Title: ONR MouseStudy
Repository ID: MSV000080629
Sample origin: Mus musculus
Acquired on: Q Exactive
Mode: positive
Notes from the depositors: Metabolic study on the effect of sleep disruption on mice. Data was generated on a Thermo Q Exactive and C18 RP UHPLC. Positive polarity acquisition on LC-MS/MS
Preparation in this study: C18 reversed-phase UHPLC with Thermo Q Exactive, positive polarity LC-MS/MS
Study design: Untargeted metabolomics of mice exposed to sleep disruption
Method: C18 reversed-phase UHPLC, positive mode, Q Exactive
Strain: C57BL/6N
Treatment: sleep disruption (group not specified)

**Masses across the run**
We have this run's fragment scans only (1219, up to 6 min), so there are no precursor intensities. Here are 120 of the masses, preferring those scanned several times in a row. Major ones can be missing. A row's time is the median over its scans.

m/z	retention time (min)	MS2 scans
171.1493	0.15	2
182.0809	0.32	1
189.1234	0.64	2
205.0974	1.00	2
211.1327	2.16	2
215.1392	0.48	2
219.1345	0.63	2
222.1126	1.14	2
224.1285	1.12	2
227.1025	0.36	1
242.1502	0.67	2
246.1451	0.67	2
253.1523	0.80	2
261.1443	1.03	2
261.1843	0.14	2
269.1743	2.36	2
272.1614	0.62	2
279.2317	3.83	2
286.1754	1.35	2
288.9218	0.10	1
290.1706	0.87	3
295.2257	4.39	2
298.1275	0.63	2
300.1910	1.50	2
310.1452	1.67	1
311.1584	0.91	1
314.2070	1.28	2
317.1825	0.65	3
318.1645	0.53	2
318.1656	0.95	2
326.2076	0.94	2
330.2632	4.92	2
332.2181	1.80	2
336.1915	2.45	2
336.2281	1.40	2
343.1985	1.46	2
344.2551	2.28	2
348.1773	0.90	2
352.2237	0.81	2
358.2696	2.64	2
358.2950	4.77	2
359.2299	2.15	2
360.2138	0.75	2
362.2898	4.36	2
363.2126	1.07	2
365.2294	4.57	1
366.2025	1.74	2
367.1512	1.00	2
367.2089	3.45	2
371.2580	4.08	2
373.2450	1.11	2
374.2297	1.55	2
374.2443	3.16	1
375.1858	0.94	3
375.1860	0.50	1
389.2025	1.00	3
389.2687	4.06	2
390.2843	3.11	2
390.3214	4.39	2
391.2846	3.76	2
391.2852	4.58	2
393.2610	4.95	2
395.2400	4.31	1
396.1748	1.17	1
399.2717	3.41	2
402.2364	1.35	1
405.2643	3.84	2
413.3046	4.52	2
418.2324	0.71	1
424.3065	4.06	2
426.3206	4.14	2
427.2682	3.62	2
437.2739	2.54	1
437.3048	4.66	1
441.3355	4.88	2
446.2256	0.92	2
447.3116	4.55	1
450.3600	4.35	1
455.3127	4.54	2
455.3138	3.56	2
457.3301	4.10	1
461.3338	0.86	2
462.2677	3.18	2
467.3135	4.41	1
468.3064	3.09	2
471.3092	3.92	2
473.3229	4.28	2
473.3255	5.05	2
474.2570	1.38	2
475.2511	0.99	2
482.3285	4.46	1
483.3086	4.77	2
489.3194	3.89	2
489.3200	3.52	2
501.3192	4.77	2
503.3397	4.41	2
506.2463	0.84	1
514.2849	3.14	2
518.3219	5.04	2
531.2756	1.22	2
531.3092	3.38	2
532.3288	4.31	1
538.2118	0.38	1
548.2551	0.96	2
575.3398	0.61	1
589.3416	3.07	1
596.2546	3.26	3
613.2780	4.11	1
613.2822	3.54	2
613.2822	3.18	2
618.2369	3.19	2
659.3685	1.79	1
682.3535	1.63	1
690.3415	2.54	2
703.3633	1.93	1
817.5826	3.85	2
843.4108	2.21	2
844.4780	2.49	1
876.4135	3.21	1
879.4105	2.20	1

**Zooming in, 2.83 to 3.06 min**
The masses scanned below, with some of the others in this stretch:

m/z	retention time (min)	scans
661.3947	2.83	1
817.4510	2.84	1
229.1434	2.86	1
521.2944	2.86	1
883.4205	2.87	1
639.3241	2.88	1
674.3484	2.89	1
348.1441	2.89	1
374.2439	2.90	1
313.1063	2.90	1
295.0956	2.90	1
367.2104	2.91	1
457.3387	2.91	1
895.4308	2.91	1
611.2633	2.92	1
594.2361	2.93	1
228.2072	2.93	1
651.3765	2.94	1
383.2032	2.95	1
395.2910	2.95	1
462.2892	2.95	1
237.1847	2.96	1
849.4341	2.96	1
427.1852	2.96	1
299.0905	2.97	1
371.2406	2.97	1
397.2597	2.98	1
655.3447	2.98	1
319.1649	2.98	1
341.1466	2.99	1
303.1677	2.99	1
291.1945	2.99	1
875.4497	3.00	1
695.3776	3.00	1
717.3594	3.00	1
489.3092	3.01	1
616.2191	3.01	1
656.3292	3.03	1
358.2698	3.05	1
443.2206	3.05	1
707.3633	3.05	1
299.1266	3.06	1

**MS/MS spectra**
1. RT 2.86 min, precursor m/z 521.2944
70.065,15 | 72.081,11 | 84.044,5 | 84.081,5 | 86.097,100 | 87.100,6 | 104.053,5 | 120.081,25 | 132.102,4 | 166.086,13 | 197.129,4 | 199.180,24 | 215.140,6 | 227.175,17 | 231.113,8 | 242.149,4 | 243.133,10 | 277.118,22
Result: Assigned product ions: 120.081 C8H10N+, 86.097 C5H12N+. Likely formula C26H40N4O7 ([M+H]+, ion C26H41N4O7+).
Ranked candidates for C26H40N4O7 [M+H]+:
CCC(C)C(N)C(=O)NC(C(=O)NC(CCC(=O)O)C(=O)NC(Cc1ccccc1)C(=O)O)C(C)CC (in silico) (11%)
CCC(C)C(N)C(=O)NC(CC(C)C)C(=O)NC(CCC(=O)O)C(=O)NC(Cc1ccccc1)C(=O)O (in silico) (4%)
CCC(C)C(NC(=O)C(N)CC(C)C)C(=O)NC(CCC(=O)O)C(=O)NC(Cc1ccccc1)C(=O)O (in silico) (4%)
not listed (81%)

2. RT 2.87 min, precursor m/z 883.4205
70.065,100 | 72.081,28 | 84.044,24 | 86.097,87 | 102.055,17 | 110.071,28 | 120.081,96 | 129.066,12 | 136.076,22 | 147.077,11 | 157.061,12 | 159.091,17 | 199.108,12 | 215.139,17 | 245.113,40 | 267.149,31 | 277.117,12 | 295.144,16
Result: Fragments with one fitting formula: 120.081 C8H10N+, 86.097 C5H12N+, 84.044 C4H6NO+, 72.081 C4H10N+, 70.065 C4H8N+.

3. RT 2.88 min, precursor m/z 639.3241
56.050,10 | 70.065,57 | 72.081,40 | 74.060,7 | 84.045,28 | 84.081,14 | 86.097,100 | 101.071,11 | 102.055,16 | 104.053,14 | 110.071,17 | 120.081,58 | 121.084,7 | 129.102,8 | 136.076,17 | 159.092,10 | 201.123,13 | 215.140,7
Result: Fragments with one fitting formula: 120.081 C8H10N+, 86.097 C5H12N+, 84.045 C4H6NO+, 72.081 C4H10N+, 70.065 C4H8N+.

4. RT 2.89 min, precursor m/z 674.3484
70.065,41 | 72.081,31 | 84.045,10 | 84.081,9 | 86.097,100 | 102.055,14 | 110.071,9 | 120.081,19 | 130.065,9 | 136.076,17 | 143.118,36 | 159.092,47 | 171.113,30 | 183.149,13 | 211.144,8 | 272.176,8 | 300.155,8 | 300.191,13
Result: Fragments with one fitting formula: 159.092 C10H11N2+, 120.081 C8H10N+, 86.097 C5H12N+, 72.081 C4H10N+, 70.065 C4H8N+.

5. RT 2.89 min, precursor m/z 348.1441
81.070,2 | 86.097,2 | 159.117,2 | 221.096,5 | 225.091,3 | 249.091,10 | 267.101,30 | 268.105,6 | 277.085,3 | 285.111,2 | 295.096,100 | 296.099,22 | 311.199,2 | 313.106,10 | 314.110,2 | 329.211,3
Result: Assigned ions: 295.096 C18H15O4+, 267.101 C17H15O3+. Likely formula C18H18O6 ([M+NH4]+, ion C18H22NO6+).
Ranked candidates for C18H18O6 [M+NH4]+:
O=C(O)CCc1ccc(O)c(-c2cc(CCC(=O)O)ccc2O)c1 (21%)
2,2-bis(3-hydroxyphenyl)hexanedioic acid, O=C(O)CCCC(C(=O)O)(c1cccc(O)c1)c1cccc(O)c1 (5%)
not listed (74%)

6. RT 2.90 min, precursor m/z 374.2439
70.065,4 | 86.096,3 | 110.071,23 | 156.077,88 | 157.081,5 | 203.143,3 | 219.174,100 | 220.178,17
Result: Fragment formulas: 219.174 C15H23O+, 156.077 C6H10N3O2+. Likely formula C21H31N3O3 ([M+H]+, ion C21H32N3O3+). Class: Carboxylic acids and derivatives.
Ranked candidates for C21H31N3O3 [M+H]+:
CC(C)(C)c1cc(CNC(Cc2cnc[nH]2)C(=O)O)cc(C(C)(C)C)c1O (in silico) (20%)
not listed (80%)

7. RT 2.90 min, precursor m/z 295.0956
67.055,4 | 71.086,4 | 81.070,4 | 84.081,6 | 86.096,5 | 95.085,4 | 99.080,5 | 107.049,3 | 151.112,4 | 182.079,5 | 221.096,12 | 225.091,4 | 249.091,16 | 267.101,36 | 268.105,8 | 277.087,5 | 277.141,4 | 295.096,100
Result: Appears at about the same time as scan 5, and the two masses fit one molecule, C18H18O6, as [M+NH4]+ there and [M+H-2H2O]+ here. Without that clue: Losses from the precursor: H2O to 277.087, CO to 267.101, CH2O2 to 249.091, C2H2O3 to 221.096. Fragments with one fitting formula: 95.085 C7H11+, 86.096 C5H12N+, 84.081 C5H10N+, 71.086 C5H11+, 67.055 C5H7+. Formula candidates: C10H19N2O6S+ 0.19; C13H16ClN4O2+ 0.15.

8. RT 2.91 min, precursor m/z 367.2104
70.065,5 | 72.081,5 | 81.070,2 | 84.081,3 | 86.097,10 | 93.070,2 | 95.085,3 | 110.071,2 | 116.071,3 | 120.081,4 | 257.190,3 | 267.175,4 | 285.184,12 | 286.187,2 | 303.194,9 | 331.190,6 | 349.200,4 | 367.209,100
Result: Losses from the precursor: H2O to 349.200, 2 H2O to 331.190, CH2O2 + H2O to 303.194. Fragments with one fitting formula: 120.081 C8H10N+, 86.097 C5H12N+, 84.081 C5H10N+, 72.081 C4H10N+, 70.065 C4H8N+.

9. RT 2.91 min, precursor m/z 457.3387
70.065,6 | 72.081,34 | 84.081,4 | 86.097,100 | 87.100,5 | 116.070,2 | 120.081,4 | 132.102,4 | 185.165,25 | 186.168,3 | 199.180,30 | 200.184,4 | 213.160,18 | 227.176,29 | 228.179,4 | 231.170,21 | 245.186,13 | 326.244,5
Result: Likely formula C23H44N4O5 ([M+H]+, ion C23H45N4O5+).

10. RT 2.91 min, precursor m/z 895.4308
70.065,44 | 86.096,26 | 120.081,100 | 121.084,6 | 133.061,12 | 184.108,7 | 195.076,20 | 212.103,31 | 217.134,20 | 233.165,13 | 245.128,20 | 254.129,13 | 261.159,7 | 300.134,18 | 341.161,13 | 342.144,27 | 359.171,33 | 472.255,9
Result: Fragment formulas: 212.103 C9H14N3O3+, 120.081 C8H10N+, 70.065 C4H8N+. Likely formula C42H58N10O12 ([M+H]+, ion C42H59N10O12+).

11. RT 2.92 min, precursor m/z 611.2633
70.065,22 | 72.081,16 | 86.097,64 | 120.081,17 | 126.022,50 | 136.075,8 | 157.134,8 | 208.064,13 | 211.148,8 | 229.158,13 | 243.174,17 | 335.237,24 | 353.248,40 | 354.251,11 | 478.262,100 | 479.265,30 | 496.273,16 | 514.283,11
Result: Peaks explained: 478.262 C22H40NO10+, 86.097 C5H12N+. Likely formula C26H43NO10S2 ([M+NH4]+, ion C26H47N2O10S2+). Class: Steroids and steroid derivatives.
Ranked candidates for C26H43NO10S2 [M+NH4]+:
Taurocholenate sulfate, CC(C=CC(=O)NCCS(=O)(=O)O)C1CCC2C3C(O)CC4CC(OS(=O)(=O)O)CCC4(C)C3CC(O)C12C (6%)
CC(CCC(=O)NCCS(=O)(=O)O)C1CCC2C3C(O)CC4CC(=O)CCC4(C)C3CC(OS(=O)(=O)O)C12C (in silico) (6%)
CC(CCC(=O)NCCS(=O)(=O)O)C1CCC2C3C(OS(=O)(=O)O)CC4CC(=O)CCC4(C)C3CC(O)C12C (in silico) (5%)
not listed (83%)

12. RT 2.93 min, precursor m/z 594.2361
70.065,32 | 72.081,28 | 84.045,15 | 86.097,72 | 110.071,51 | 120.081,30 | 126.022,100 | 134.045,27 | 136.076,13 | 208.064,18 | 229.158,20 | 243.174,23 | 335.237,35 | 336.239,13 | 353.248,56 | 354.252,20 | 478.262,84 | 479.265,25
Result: Comes out with scan 11, and the two masses fit one molecule, C26H43NO10S2, as [M+NH4]+ there and [M+H]+ here. The ion is then C26H44NO10S2+.
Ranked candidates for C26H43NO10S2 [M+H]+:
CC(CCC(=O)NCCS(=O)(=O)O)C1CCC2C3C(O)CC4CC(=O)CCC4(C)C3CC(OS(=O)(=O)O)C12C (in silico) (4%)
CC(CCC(=O)NCCS(=O)(=O)O)C1CCC2C3C(O)C=C4CC(OS(=O)(=O)O)CCC4(C)C3CC(O)C12C (4%)
CC(CCC(=O)NCCS(=O)(=O)O)C1CCC2C3C(OS(=O)(=O)O)CC4CC(=O)CCC4(C)C3CC(O)C12C (in silico) (3%)
not listed (89%)

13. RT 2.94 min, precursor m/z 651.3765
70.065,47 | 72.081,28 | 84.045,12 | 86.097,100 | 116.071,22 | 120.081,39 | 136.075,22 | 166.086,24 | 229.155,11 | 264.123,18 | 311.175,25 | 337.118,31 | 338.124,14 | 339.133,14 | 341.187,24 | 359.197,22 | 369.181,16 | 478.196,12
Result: Fragments with one fitting formula: 120.081 C8H10N+, 116.071 C5H10NO2+, 86.097 C5H12N+, 72.081 C4H10N+, 70.065 C4H8N+.

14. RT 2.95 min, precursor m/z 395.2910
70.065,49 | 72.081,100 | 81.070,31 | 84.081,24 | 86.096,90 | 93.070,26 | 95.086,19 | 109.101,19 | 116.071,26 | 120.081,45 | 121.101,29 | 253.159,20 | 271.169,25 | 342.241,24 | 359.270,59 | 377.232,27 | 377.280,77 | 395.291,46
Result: Fragment formulas: 377.280 C22H37N2O3+, 359.270 C22H35N2O2+, 86.096 C5H12N+, 72.081 C4H10N+. Likely formula C22H38N2O4 ([M+H]+, ion C22H39N2O4+).

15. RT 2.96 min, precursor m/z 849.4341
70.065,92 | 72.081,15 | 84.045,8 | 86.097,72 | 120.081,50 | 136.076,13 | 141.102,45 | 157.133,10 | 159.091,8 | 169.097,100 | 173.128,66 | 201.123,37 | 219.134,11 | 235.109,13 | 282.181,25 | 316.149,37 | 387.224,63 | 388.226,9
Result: Fragment formulas: 169.097 C8H13N2O2+, 70.065 C4H8N+. The ion is C39H61N8O13+. Class: Polypeptides.

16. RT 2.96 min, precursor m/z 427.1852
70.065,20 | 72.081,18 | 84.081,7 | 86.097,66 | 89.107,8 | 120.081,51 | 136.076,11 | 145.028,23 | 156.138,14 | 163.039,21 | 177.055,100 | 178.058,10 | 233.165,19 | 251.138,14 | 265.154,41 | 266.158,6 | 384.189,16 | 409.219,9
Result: Fragment formulas: 177.055 C10H9O3+, 86.097 C5H12N+. Likely formula C23H26N2O6 ([M+H]+, ion C23H27N2O6+).
Ranked candidates for C23H26N2O6 [M+H]+:
COc1cc(C=CC(=O)NCCCCNC(=O)C=Cc2ccc(O)c(O)c2)ccc1O (in silico) (15%)
not listed (85%)

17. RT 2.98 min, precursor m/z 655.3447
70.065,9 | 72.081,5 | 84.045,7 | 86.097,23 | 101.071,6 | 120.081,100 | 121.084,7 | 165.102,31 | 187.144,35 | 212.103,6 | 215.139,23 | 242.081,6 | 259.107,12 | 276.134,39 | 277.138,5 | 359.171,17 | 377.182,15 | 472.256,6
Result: Likely formula C33H46N6O8 ([M+H]+, ion C33H47N6O8+). Class: Carboxylic acids and derivatives.
Ranked candidates for C33H46N6O8 [M+H]+:
CCC(C)C(NC(=O)C(NC(=O)C(CCC(N)=O)NC(=O)C(N)Cc1ccccc1)C(C)O)C(=O)NC(Cc1ccccc1)C(=O)O (in silico) (13%)
CC(C)CC(NC(=O)C(NC(=O)C(CCC(N)=O)NC(=O)C(N)Cc1ccccc1)C(C)O)C(=O)NC(Cc1ccccc1)C(=O)O (in silico) (8%)
not listed (79%)

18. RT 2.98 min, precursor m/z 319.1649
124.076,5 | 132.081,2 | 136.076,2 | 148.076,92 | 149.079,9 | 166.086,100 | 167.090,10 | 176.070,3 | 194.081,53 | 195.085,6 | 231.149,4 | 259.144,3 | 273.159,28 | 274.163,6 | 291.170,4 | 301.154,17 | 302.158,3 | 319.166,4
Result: Fragments: 273.159 C16H21N2O2+, 194.081 C10H12NO3+, 166.086 C9H12NO2+, 148.076 C9H10NO+. Likely formula C17H22N2O4 ([M+H]+, ion C17H23N2O4+).

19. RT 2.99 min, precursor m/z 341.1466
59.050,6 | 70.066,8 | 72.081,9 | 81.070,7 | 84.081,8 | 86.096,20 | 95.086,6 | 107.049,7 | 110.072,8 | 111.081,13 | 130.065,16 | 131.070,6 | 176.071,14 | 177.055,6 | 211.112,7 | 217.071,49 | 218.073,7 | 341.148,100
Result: Comes out with scan 18, and together they fit one molecule, C17H22N2O4, as [M+H]+ there and [M+Na]+ here. That would make the ion C17H22N2NaO4+.

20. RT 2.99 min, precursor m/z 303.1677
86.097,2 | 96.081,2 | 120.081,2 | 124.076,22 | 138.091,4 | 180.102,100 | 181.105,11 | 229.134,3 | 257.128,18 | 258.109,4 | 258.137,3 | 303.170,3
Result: Assigned ions: 257.128 C15H17N2O2+, 180.102 C10H14NO2+, 124.076 C7H10NO+. Best ion formula, uncertain: C17H23N2O3+.

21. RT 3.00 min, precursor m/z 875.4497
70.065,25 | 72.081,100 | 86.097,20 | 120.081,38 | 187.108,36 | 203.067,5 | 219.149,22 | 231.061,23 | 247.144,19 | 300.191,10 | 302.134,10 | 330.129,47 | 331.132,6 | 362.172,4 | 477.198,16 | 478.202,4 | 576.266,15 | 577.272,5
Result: Assigned ions: 219.149 C13H19N2O+, 187.108 C8H15N2O3+, 120.081 C8H10N+, 86.097 C5H12N+, 72.081 C4H10N+, 70.065 C4H8N+. Likely formula C41H62N8O13 ([M+H]+, ion C41H63N8O13+). Class: Polypeptides.

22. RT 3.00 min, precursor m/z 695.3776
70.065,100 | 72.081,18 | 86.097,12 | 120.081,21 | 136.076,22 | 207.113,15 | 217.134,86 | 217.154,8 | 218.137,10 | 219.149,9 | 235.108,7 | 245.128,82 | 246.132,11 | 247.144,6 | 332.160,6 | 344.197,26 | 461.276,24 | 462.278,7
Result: Likely formula C36H50N6O8 ([M+H]+, ion C36H51N6O8+). Class: Polypeptides.
Ranked candidates for C36H50N6O8 [M+H]+:
CC(NC(=O)C(N)Cc1ccc(O)cc1)C(=O)N1CCCC1C(=O)NC(Cc1ccccc1)C(=O)NC(C(=O)NC(C(=O)O)C(C)C)C(C)C (in silico) (23%)
not listed (77%)

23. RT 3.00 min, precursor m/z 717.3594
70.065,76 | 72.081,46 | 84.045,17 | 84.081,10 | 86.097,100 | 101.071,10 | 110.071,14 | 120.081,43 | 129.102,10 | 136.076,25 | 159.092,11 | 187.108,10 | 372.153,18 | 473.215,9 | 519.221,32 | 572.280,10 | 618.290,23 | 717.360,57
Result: Comes out with scan 22, and the two masses fit one molecule, C36H50N6O8, as [M+H]+ there and [M+Na]+ here. So this ion is probably C36H50N6NaO8+.

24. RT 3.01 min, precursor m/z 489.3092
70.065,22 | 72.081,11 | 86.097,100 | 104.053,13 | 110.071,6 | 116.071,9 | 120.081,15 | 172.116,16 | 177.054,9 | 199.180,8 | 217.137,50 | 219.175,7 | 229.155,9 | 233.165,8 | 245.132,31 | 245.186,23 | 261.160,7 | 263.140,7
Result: Likely formula C26H40N4O5 ([M+H]+, ion C26H41N4O5+). This scan alone may not settle the call.

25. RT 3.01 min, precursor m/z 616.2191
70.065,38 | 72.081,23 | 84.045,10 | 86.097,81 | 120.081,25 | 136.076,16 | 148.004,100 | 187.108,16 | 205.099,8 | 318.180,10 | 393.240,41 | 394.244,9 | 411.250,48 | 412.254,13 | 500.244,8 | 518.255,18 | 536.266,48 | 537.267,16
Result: Peaks explained: 536.266 C26H43NNaO7S+, 411.250 C24H36NaO4+, 120.081 C8H10N+, 86.097 C5H12N+, 72.081 C4H10N+, 70.065 C4H8N+. Likely formula C26H43NO10S2 ([M+Na]+, ion C26H43NNaO10S2+). Class: Steroids and steroid derivatives.
Ranked candidates for C26H43NO10S2 [M+Na]+:
CC(CCC(=O)NCCS(=O)(=O)O)C1CCC2C3C(=O)CC4CC(OS(=O)(=O)O)CCC4(C)C3CC(O)C12C (in silico) (7%)
CC(CCC(=O)NCCS(=O)(=O)O)C1CCC2C3C(OS(=O)(=O)O)CC4CC(=O)CCC4(C)C3CC(O)C12C (in silico) (4%)
not listed (89%)

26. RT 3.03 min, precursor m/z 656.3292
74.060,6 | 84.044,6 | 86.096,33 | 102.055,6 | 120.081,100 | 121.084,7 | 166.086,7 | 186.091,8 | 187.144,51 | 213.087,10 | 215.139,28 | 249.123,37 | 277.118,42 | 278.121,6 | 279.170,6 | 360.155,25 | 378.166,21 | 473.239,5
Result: Fragments: 277.118 C14H17N2O4+, 249.123 C13H17N2O3+, 187.144 C9H19N2O2+, 120.081 C8H10N+. Likely formula C33H45N5O9 ([M+H]+, ion C33H46N5O9+). Class: Carboxylic acids and derivatives.
Ranked candidates for C33H45N5O9 [M+H]+:
CCC(C)C(NC(=O)C(NC(=O)C(CCC(=O)O)NC(=O)C(N)Cc1ccccc1)C(C)O)C(=O)NC(Cc1ccccc1)C(=O)O (in silico) (7%)
CC(C)CC(NC(=O)C(NC(=O)C(CCC(=O)O)NC(=O)C(N)Cc1ccccc1)C(C)O)C(=O)NC(Cc1ccccc1)C(=O)O (in silico) (6%)
not listed (87%)

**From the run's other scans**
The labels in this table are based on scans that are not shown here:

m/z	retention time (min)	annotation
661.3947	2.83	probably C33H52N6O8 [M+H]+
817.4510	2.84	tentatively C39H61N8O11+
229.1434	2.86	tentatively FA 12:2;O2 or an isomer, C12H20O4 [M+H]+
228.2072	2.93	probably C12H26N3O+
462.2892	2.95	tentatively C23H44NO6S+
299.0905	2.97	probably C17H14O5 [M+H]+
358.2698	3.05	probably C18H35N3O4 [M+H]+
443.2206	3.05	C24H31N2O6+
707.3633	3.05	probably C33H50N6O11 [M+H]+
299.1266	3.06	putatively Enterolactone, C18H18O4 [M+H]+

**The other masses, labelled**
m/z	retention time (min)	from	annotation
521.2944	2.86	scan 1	probably C26H40N4O7 [M+H]+
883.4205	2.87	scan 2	unknown
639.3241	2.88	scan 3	unknown
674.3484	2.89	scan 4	unknown
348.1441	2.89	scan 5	probably C18H18O6 [M+NH4]+
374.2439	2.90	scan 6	probably C21H31N3O3 [M+H]+
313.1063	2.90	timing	probably [M+H-H2O]+ of the molecule that gives 348.1441 (C18H18O6)
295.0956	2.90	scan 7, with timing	probably [M+H-2H2O]+ of the molecule that gives 348.1441 (C18H18O6)
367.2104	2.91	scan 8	unknown
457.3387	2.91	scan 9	probably C23H44N4O5 [M+H]+
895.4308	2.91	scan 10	probably C42H58N10O12 [M+H]+
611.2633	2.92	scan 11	probably C26H43NO10S2 [M+NH4]+
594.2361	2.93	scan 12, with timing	probably [M+H]+ of the molecule that gives 611.2633 (C26H43NO10S2)
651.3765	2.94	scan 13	unknown
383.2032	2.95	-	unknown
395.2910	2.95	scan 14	probably C22H38N2O4 [M+H]+
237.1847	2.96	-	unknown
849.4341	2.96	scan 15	C39H61N8O13+
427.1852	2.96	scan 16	probably C23H26N2O6 [M+H]+
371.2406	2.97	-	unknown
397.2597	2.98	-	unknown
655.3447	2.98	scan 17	probably C33H46N6O8 [M+H]+
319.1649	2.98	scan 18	probably C17H22N2O4 [M+H]+
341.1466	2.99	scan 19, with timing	probably [M+Na]+ of the molecule that gives 319.1649 (C17H22N2O4)
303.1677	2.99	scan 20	tentatively C17H23N2O3+
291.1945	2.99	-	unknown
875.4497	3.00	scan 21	probably C41H62N8O13 [M+H]+
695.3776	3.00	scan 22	probably C36H50N6O8 [M+H]+
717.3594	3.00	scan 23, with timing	probably [M+Na]+ of the molecule that gives 695.3776 (C36H50N6O8)
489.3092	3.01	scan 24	probably C26H40N4O5 [M+H]+
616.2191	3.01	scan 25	probably C26H43NO10S2 [M+Na]+
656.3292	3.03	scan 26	probably C33H45N5O9 [M+H]+

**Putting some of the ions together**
- At 2.89 min, 3 masses probably come from one molecule, C18H18O6: 348.1441 [M+NH4]+, 313.1063 [M+H-H2O]+ and 295.0956 [M+H-2H2O]+.
- At 2.92 min, 2 masses probably come from one molecule, C26H43NO10S2: 611.2633 [M+NH4]+ and 594.2361 [M+H]+.
- At 2.98 min, 2 masses probably come from one molecule, C17H22N2O4: 319.1649 [M+H]+ and 341.1466 [M+Na]+.
- At 3.00 min, 2 masses probably come from one molecule, C36H50N6O8: 695.3776 [M+H]+ and 717.3594 [M+Na]+.